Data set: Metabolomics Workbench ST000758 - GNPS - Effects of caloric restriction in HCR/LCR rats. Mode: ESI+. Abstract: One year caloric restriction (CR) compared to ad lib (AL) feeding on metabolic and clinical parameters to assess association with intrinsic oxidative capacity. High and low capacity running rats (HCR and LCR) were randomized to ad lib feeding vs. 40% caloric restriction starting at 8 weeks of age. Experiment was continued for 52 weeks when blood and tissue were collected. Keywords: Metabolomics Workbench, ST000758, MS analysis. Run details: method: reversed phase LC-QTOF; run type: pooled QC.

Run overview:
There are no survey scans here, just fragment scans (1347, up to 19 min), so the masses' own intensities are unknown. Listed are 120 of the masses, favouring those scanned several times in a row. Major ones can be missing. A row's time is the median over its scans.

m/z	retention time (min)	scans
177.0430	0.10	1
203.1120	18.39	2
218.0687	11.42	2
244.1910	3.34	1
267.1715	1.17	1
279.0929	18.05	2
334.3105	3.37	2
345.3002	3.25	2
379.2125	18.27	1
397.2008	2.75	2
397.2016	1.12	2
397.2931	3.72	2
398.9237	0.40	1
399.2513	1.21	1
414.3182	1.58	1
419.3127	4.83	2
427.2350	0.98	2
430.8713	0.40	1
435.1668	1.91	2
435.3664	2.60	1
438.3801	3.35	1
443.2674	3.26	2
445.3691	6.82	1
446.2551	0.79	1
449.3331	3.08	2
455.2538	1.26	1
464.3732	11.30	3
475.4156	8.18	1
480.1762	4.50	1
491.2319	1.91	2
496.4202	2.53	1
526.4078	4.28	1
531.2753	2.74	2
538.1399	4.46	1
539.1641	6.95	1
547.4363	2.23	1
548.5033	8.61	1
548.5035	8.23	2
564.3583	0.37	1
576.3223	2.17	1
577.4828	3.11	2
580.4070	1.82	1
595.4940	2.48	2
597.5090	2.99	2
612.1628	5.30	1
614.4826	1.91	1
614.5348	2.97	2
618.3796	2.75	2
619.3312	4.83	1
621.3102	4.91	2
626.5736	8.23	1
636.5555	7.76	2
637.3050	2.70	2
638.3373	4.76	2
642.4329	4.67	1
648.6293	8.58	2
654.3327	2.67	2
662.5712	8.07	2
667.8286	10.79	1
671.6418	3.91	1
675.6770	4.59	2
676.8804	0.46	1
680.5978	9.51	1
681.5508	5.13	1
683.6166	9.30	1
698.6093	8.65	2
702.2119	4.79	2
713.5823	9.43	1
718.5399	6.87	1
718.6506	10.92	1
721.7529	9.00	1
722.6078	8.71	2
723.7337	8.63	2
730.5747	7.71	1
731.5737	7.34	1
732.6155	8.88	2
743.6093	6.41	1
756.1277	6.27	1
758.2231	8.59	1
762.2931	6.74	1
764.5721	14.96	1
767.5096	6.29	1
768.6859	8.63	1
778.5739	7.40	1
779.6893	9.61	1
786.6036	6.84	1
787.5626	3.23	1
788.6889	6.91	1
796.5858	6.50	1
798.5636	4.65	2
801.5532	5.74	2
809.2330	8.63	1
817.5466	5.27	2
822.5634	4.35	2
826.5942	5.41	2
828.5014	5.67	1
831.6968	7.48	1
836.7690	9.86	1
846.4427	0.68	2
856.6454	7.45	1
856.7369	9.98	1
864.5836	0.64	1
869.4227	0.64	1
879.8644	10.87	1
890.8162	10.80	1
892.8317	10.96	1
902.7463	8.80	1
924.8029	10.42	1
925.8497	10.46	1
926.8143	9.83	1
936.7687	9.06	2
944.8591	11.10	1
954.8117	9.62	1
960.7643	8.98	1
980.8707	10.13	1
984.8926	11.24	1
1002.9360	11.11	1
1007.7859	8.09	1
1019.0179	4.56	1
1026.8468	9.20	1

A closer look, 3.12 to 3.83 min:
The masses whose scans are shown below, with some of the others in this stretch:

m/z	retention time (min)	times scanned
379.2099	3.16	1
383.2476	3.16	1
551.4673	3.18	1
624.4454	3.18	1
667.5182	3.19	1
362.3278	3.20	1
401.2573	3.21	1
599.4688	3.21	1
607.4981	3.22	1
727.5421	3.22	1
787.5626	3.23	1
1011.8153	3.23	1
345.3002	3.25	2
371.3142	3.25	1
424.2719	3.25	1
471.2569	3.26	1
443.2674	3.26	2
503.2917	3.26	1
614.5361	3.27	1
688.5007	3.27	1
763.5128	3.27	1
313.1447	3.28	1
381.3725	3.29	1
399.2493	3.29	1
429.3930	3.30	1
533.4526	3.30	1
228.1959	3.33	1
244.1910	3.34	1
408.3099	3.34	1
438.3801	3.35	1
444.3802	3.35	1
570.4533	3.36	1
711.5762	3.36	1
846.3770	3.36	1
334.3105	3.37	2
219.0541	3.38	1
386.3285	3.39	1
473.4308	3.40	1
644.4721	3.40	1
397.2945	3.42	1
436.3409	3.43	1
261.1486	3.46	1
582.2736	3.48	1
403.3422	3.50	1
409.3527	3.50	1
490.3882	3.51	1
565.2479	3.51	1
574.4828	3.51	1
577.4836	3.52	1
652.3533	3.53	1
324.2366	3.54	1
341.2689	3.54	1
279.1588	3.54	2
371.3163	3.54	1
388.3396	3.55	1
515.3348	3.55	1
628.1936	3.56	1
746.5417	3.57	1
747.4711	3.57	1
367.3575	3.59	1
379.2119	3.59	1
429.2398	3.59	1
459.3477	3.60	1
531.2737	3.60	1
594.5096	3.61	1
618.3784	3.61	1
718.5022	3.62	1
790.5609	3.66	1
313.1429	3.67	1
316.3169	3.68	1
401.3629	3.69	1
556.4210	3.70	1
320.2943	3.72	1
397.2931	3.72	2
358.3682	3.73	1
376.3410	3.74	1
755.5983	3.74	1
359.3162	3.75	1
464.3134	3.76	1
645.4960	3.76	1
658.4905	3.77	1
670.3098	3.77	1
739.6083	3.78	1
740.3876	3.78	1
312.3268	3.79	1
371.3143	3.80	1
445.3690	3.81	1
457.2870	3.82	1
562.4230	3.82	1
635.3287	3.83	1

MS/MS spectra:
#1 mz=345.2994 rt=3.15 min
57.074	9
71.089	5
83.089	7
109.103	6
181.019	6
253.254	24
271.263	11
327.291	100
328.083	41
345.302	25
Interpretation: Tentative composition C20H41O4+. This scan alone may not settle the call. (p = 0.73).
Peak formulas, by exact mass:
  345.302 precursor
  327.291 C20H39O3+
  271.263 C17H35O2+
  253.254 C17H33O+

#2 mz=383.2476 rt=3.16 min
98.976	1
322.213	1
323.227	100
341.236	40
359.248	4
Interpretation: Mass differences fit C2H2O to 341.236, C2H4O2 to 323.227.

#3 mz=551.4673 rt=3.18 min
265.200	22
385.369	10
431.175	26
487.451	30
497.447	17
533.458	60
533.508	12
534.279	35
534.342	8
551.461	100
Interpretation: Mass differences fit H2O to 533.458, CH2O2 + H2O to 487.451.

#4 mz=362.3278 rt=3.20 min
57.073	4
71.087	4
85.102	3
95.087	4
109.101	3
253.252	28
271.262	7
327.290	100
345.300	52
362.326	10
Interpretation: Probably MG 17:0, C20H40O4, as [M+NH4]+. (p = 0.83).
Peak formulas, by exact mass:
  362.326 precursor
  345.300 C20H41O4+
  327.290 C20H39O3+
  271.262 C17H35O2+
  253.252 C17H33O+
  95.087 C7H11+

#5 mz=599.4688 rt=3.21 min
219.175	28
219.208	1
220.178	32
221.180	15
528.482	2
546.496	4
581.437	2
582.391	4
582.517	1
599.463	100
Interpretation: Tentative composition C36H64NaO5+. Another ion of the same compound would help confirm this.

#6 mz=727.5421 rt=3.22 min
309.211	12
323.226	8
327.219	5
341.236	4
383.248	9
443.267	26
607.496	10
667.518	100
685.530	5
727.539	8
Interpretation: Candidate ion formulas, none certain: C38H81O8P2+, score 0.11.

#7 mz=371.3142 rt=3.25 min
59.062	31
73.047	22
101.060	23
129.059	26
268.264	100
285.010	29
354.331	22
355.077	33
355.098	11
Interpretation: Tentative composition C22H43O4+. The call may need more than this one scan.

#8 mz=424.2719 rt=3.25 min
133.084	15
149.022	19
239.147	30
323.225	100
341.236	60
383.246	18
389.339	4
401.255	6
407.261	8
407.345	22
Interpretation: Unassigned.

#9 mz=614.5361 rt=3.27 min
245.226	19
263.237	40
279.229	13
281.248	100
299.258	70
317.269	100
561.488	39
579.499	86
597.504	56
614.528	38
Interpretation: Ion formula C36H72NO6+; adduct and structure open. (p = 0.95).
Peak formulas, by exact mass:
  579.499 C36H67O5+
  561.488 C36H65O4+
  317.269 C18H37O4+
  299.258 C18H35O3+
  281.248 C18H33O2+
  263.237 C18H31O+
  245.226 C18H29+

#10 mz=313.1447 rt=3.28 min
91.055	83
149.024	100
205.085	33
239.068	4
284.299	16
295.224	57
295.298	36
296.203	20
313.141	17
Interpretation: [M+H]+ of C19H20O4; probably Benzyl butyl phthalate, CCCCOC(=O)c1ccccc1C(=O)OCc1ccccc1 or a near isomer. (p = 0.77). Likely class: Benzene and substituted derivatives.
Chance of each structure for C19H20O4 [M+H]+:
  Benzyl butyl phthalate, CCCCOC(=O)c1ccccc1C(=O)OCc1ccccc1 (43%)
  not listed (57%)
Peak formulas, by exact mass:
  313.141 precursor
  205.085 C12H13O3+
  149.024 C8H5O3+
  91.055 C7H7+

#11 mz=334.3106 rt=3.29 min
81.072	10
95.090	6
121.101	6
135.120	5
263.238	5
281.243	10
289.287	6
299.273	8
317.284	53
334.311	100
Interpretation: Ion formula C22H40NO+; adduct and structure open. This scan alone may not settle the call. (p = 0.94).
Peak formulas, by exact mass:
  334.311 precursor
  317.284 C22H37O+
  299.273 C22H35+
  263.238 C18H31O+
  121.101 C9H13+

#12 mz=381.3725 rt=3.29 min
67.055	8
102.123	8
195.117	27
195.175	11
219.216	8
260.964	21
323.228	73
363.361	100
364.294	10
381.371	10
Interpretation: Tentative composition C25H49O2+.

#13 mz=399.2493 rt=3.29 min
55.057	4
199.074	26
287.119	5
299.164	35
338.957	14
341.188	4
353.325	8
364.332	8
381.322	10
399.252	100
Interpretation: Tentative composition C18H40O7P+.

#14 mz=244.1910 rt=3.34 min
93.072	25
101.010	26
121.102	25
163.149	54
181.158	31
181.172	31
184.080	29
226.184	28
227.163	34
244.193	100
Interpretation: No annotation.

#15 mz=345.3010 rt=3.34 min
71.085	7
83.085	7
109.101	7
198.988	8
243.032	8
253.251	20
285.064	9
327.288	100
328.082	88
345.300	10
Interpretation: Comes out with scan 4, and together they fit one molecule, C20H40O4, as [M+NH4]+ there and [M+H]+ here. A weak lead: MG 17:0, C20H40O4, [M+H]+. This scan alone may not settle the call. (p = 0.52).
Peak formulas, by exact mass:
  345.300 precursor
  327.288 C20H39O3+
  253.251 C17H33O+
  109.101 C8H13+
  71.085 C5H11+

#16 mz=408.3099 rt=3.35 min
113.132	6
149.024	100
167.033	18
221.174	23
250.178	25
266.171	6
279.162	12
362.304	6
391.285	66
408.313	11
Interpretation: Ion C24H42NO4+, likely [M+NH4]+ of C24H38O4; structure open. (p = 0.87). Likely class: Benzene and substituted derivatives.
Peak formulas, by exact mass:
  408.313 precursor
  391.285 C24H39O4+
  362.304 C23H40NO2+
  221.174 C11H25O4+
  149.024 C8H5O3+
  113.132 C8H17+

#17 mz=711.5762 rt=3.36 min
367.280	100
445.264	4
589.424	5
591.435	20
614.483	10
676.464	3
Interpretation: A weak lead: MG 17:0, C20H40O4, [2M+Na]+. Another ion of the same compound would help confirm this. (p = 0.58).
Peak formulas, by exact mass:
  367.280 C20H40NaO4+

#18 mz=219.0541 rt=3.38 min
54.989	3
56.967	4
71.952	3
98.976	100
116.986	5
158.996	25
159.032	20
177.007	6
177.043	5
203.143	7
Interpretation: Reads as metal adduct ion. (p = 0.60)

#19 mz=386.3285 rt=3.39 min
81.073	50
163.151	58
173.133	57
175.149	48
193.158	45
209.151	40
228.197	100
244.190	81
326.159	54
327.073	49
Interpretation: Tentative composition C22H44NO4+. This scan alone may not settle the call.

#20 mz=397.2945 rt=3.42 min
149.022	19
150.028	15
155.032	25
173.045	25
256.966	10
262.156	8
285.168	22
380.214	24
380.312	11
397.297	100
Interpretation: Unassigned.

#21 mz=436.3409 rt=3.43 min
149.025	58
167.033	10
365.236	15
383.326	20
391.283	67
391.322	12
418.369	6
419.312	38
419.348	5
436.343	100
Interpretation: Ion formula C26H46NO4+; adduct and structure open. This scan alone may not settle the call.

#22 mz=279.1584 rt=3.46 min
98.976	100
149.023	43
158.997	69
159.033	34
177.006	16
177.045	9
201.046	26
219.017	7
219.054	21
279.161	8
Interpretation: Reads as calcium adduct ion (CaC10H27N2O4+). (p = 0.73)

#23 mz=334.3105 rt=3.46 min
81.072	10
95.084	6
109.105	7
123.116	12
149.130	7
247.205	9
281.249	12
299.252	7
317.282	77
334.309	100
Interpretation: Ion formula C22H40NO+; adduct and structure open. This scan alone may not settle the call.

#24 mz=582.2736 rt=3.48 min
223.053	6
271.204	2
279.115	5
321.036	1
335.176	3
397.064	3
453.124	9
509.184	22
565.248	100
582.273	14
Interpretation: Tentative composition C29H46NO7P2+. (p = 0.59).
Peak formulas, by exact mass:
  582.273 precursor
  565.248 C29H43O7P2+
  509.184 C25H35O7P2+
  453.124 C21H27O7P2+
  279.115 C15H20O3P+
  223.053 C11H12O3P+

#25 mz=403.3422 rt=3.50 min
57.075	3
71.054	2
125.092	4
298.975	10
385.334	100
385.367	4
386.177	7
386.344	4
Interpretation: Ion C23H47O5+, likely [M+H]+ of C23H46O5; structure open. This scan alone may not settle the call. (p = 0.90).
Chance of each structure for C23H46O5 [M+H]+:
  [3-hydroxy-2,2-bis(hydroxymethyl)propyl] octadecanoate, CCCCCCCCCCCCCCCCCC(=O)OCC(CO)(CO)CO (18%)
  CC(CCC(C(=O)OCC(CO)(CO)CO)C(C)CC(C)(C)C)CC(C)(C)C (5%)
  not listed (77%)
Peak formulas, by exact mass:
  385.334 C23H45O4+

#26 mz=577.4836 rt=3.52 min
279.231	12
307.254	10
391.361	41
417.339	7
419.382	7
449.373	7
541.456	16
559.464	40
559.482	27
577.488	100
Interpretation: Ion C36H65O5+, likely [M+H]+ of C36H64O5; structure open.

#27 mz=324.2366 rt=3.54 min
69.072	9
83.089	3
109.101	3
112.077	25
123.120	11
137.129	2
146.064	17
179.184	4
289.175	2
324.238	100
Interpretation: Low-mass fragments fit 109.101 C8H13+.

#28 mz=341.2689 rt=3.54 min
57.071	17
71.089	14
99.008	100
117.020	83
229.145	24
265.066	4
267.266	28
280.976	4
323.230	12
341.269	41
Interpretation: Tentative composition C20H37O4+. Another ion of the same compound would help confirm this.

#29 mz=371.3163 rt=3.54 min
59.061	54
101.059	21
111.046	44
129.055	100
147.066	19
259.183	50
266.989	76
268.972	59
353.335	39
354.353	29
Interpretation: Ion formula C22H43O4+; adduct and structure open. This scan alone may not settle the call.

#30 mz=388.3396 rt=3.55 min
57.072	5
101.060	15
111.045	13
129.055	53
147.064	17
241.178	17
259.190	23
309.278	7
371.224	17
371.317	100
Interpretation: Likely Di(2-ethylhexyl) adipate, CCCCC(CC)COC(=O)CCCCC(=O)OCC(CC)CCCC (C22H42O4, [M+NH4]+). (p = 0.83). Likely class: Fatty Acyls.
Chance of each structure for C22H42O4 [M+NH4]+:
  Di(2-ethylhexyl) adipate, CCCCC(CC)COC(=O)CCCCC(=O)OCC(CC)CCCC (83%)
  Dioctyl adipate, CCCCCCCCOC(=O)CCCCC(=O)OCCCCCCCC (7%)
  not listed (10%)
Peak formulas, by exact mass:
  371.317 C22H43O4+
  309.278 C20H37O2+
  259.190 C14H27O4+ from *OC(=O)CCCCC(=O)OCC(CC)CCCC
  129.055 C6H9O3+
  111.045 C6H7O2+
  101.060 C5H9O2+

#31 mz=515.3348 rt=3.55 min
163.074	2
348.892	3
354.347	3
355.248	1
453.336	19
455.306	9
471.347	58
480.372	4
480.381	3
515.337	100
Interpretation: Tentative composition C29H48NaO6+. (p = 0.68).
Peak formulas, by exact mass:
  515.337 precursor
  471.347 C28H48NaO4+
  453.336 C28H46NaO3+

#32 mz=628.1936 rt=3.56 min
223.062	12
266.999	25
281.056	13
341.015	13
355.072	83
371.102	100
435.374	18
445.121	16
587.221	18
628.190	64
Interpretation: Reads as siloxane background ion. (p = 0.95)

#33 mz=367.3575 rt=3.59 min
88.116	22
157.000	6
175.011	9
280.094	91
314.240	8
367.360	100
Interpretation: Ion C24H47O2+, likely [M+H]+ of C24H46O2; structure open.

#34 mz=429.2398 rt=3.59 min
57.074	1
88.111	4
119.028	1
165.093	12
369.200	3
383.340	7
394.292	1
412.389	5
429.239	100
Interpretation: Tentative composition C24H38KO4+. Another ion of the same compound would help confirm this.

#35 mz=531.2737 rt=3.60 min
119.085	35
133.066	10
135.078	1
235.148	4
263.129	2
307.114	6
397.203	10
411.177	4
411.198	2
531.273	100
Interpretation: Tentative composition C33H39O6+. Another ion of the same compound would help confirm this. (p = 0.64).
Peak formulas, by exact mass:
  531.273 precursor
  411.198 C28H27O3+
  397.203 C24H29O5+
  263.129 C15H19O4+
  235.148 C18H19+
  133.066 C9H9O+
  119.085 C9H11+

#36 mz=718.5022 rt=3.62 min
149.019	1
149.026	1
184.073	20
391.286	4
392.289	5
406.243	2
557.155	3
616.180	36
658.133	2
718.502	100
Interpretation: Tentative composition C38H73NO9P+. This scan alone may not settle the call.

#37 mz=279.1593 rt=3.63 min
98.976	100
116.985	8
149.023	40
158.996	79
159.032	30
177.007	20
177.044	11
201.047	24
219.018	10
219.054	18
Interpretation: Reads as calcium adduct ion (CaC10H27N2O4+). (p = 0.73)

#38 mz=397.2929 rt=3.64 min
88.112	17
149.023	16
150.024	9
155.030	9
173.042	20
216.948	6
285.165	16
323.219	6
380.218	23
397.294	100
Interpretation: Low-mass fragments fit 88.112 C5H14N+.

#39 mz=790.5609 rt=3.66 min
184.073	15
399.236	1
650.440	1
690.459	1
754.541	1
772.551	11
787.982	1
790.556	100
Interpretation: Tentative composition C42H81NO10P+. (p = 0.90).
Peak formulas, by exact mass:
  790.556 precursor
  772.551 C42H79NO9P+
  754.541 C42H77NO8P+
  650.440 C33H65NO9P+
  184.073 C5H15NO4P+

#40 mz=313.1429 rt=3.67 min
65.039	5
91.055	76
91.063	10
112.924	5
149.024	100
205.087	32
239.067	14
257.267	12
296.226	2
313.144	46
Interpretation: [M+H]+ of C19H20O4; probably Benzyl butyl phthalate, CCCCOC(=O)c1ccccc1C(=O)OCc1ccccc1 or a near isomer. (p = 0.81). Likely class: Benzene and substituted derivatives.
Chance of each structure for C19H20O4 [M+H]+:
  Benzyl butyl phthalate, CCCCOC(=O)c1ccccc1C(=O)OCc1ccccc1 (45%)
  not listed (55%)
Peak formulas, by exact mass:
  313.144 precursor
  205.087 C12H13O3+
  149.024 C8H5O3+
  91.055 C7H7+
  65.039 C5H5+

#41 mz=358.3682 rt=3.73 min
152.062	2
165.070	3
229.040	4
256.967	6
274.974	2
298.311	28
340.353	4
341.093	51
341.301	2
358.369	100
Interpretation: Tentative composition C22H48NO2+.

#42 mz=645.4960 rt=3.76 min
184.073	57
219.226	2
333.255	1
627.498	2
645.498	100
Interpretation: Probably SM 30:2;O2, C35H69N2O6P, as [M+H]+. (p = 0.82).
Peak formulas, by exact mass:
  645.498 precursor
  184.073 C5H15NO4P+

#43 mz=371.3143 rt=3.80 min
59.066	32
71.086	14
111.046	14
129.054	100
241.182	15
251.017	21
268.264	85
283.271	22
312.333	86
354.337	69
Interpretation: Low-mass fragments fit 71.086 C5H11+.

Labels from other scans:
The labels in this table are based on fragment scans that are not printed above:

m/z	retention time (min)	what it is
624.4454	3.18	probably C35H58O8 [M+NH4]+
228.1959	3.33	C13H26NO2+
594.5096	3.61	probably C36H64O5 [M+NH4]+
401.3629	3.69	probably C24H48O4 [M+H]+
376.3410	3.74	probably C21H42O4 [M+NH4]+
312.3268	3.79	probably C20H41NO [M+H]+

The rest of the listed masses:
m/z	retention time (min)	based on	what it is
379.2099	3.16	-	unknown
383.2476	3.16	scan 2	unknown
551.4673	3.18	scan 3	unknown
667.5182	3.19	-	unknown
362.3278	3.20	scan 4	likely MG 17:0, C20H40O4 [M+NH4]+
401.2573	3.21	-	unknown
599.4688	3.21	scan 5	tentatively C36H64NaO5+
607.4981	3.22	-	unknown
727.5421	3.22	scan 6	unknown
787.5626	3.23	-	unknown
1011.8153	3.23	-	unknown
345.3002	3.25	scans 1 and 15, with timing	probably [M+H]+ of the molecule that gives 362.3278 (likely MG 17:0)
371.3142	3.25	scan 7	tentatively C22H43O4+
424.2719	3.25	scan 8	unknown
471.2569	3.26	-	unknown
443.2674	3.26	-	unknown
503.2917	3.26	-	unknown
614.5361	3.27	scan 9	C36H72NO6+
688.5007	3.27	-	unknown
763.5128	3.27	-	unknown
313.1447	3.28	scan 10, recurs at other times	likely Benzyl butyl phthalate or an isomer, C19H20O4 [M+H]+, usually a lab contaminant (perhaps background, or a peak's tail)
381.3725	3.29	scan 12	tentatively C25H49O2+
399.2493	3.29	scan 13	tentatively C18H40O7P+
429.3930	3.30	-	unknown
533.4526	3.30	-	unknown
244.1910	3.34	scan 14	unknown
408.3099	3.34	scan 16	probably C24H38O4 [M+NH4]+
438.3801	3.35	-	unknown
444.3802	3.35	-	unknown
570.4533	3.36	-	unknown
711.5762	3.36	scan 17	tentatively MG 17:0, C20H40O4 [2M+Na]+
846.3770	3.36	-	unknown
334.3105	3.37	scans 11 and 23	probably C22H40NO+
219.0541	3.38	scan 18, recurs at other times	probably a metal adduct ion (perhaps background, or a peak's tail)
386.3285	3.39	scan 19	tentatively C22H44NO4+
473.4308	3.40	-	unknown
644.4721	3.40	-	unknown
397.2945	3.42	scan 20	unknown
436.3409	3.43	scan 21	probably C26H46NO4+
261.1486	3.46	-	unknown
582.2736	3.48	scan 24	tentatively C29H46NO7P2+
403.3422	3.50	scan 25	probably C23H46O5 [M+H]+
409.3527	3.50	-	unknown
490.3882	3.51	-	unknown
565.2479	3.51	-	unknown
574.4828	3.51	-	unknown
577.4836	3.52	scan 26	probably C36H64O5 [M+H]+
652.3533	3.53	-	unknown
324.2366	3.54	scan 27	unknown
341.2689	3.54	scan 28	tentatively C20H37O4+
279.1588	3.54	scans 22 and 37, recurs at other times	probably a calcium adduct ion (perhaps background, or a peak's tail)
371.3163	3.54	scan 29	probably C22H43O4+
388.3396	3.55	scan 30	likely Di(2-ethylhexyl) adipate, C22H42O4 [M+NH4]+, usually a lab contaminant
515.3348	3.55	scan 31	tentatively C29H48NaO6+
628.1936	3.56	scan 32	probably a siloxane background ion
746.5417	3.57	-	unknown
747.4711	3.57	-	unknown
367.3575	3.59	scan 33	probably C24H46O2 [M+H]+
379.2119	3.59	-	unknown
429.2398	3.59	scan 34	tentatively C24H38KO4+
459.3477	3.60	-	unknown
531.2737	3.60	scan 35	tentatively C33H39O6+
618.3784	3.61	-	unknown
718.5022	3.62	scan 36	tentatively C38H73NO9P+
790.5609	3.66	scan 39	tentatively C42H81NO10P+
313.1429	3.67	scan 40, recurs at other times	likely Benzyl butyl phthalate or an isomer, C19H20O4 [M+H]+, usually a lab contaminant (perhaps background, or a peak's tail)
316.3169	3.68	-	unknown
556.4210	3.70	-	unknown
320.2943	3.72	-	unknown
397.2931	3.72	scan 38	unknown
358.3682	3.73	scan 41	tentatively C22H48NO2+
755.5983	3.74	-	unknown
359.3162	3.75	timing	probably [M+H]+ of the molecule that gives 376.3410 (C21H42O4)
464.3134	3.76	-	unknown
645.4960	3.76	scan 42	likely SM 30:2;O2, C35H69N2O6P [M+H]+
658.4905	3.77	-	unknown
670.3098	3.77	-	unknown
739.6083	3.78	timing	probably [2M+Na]+ of the molecule that gives 376.3410 (C21H42O4)
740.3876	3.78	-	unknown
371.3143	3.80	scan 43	unknown
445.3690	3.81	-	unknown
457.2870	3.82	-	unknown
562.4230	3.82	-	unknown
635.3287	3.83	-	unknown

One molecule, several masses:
- At 3.20 min, 2 masses probably come from one molecule, likely MG 17:0 (C20H40O4): 362.3278 [M+NH4]+ and 345.3002 [M+H]+.
- At 3.74 min, 3 masses probably come from one molecule, C21H42O4: 376.3410 [M+NH4]+, 359.3162 [M+H]+ and 739.6083 [2M+Na]+.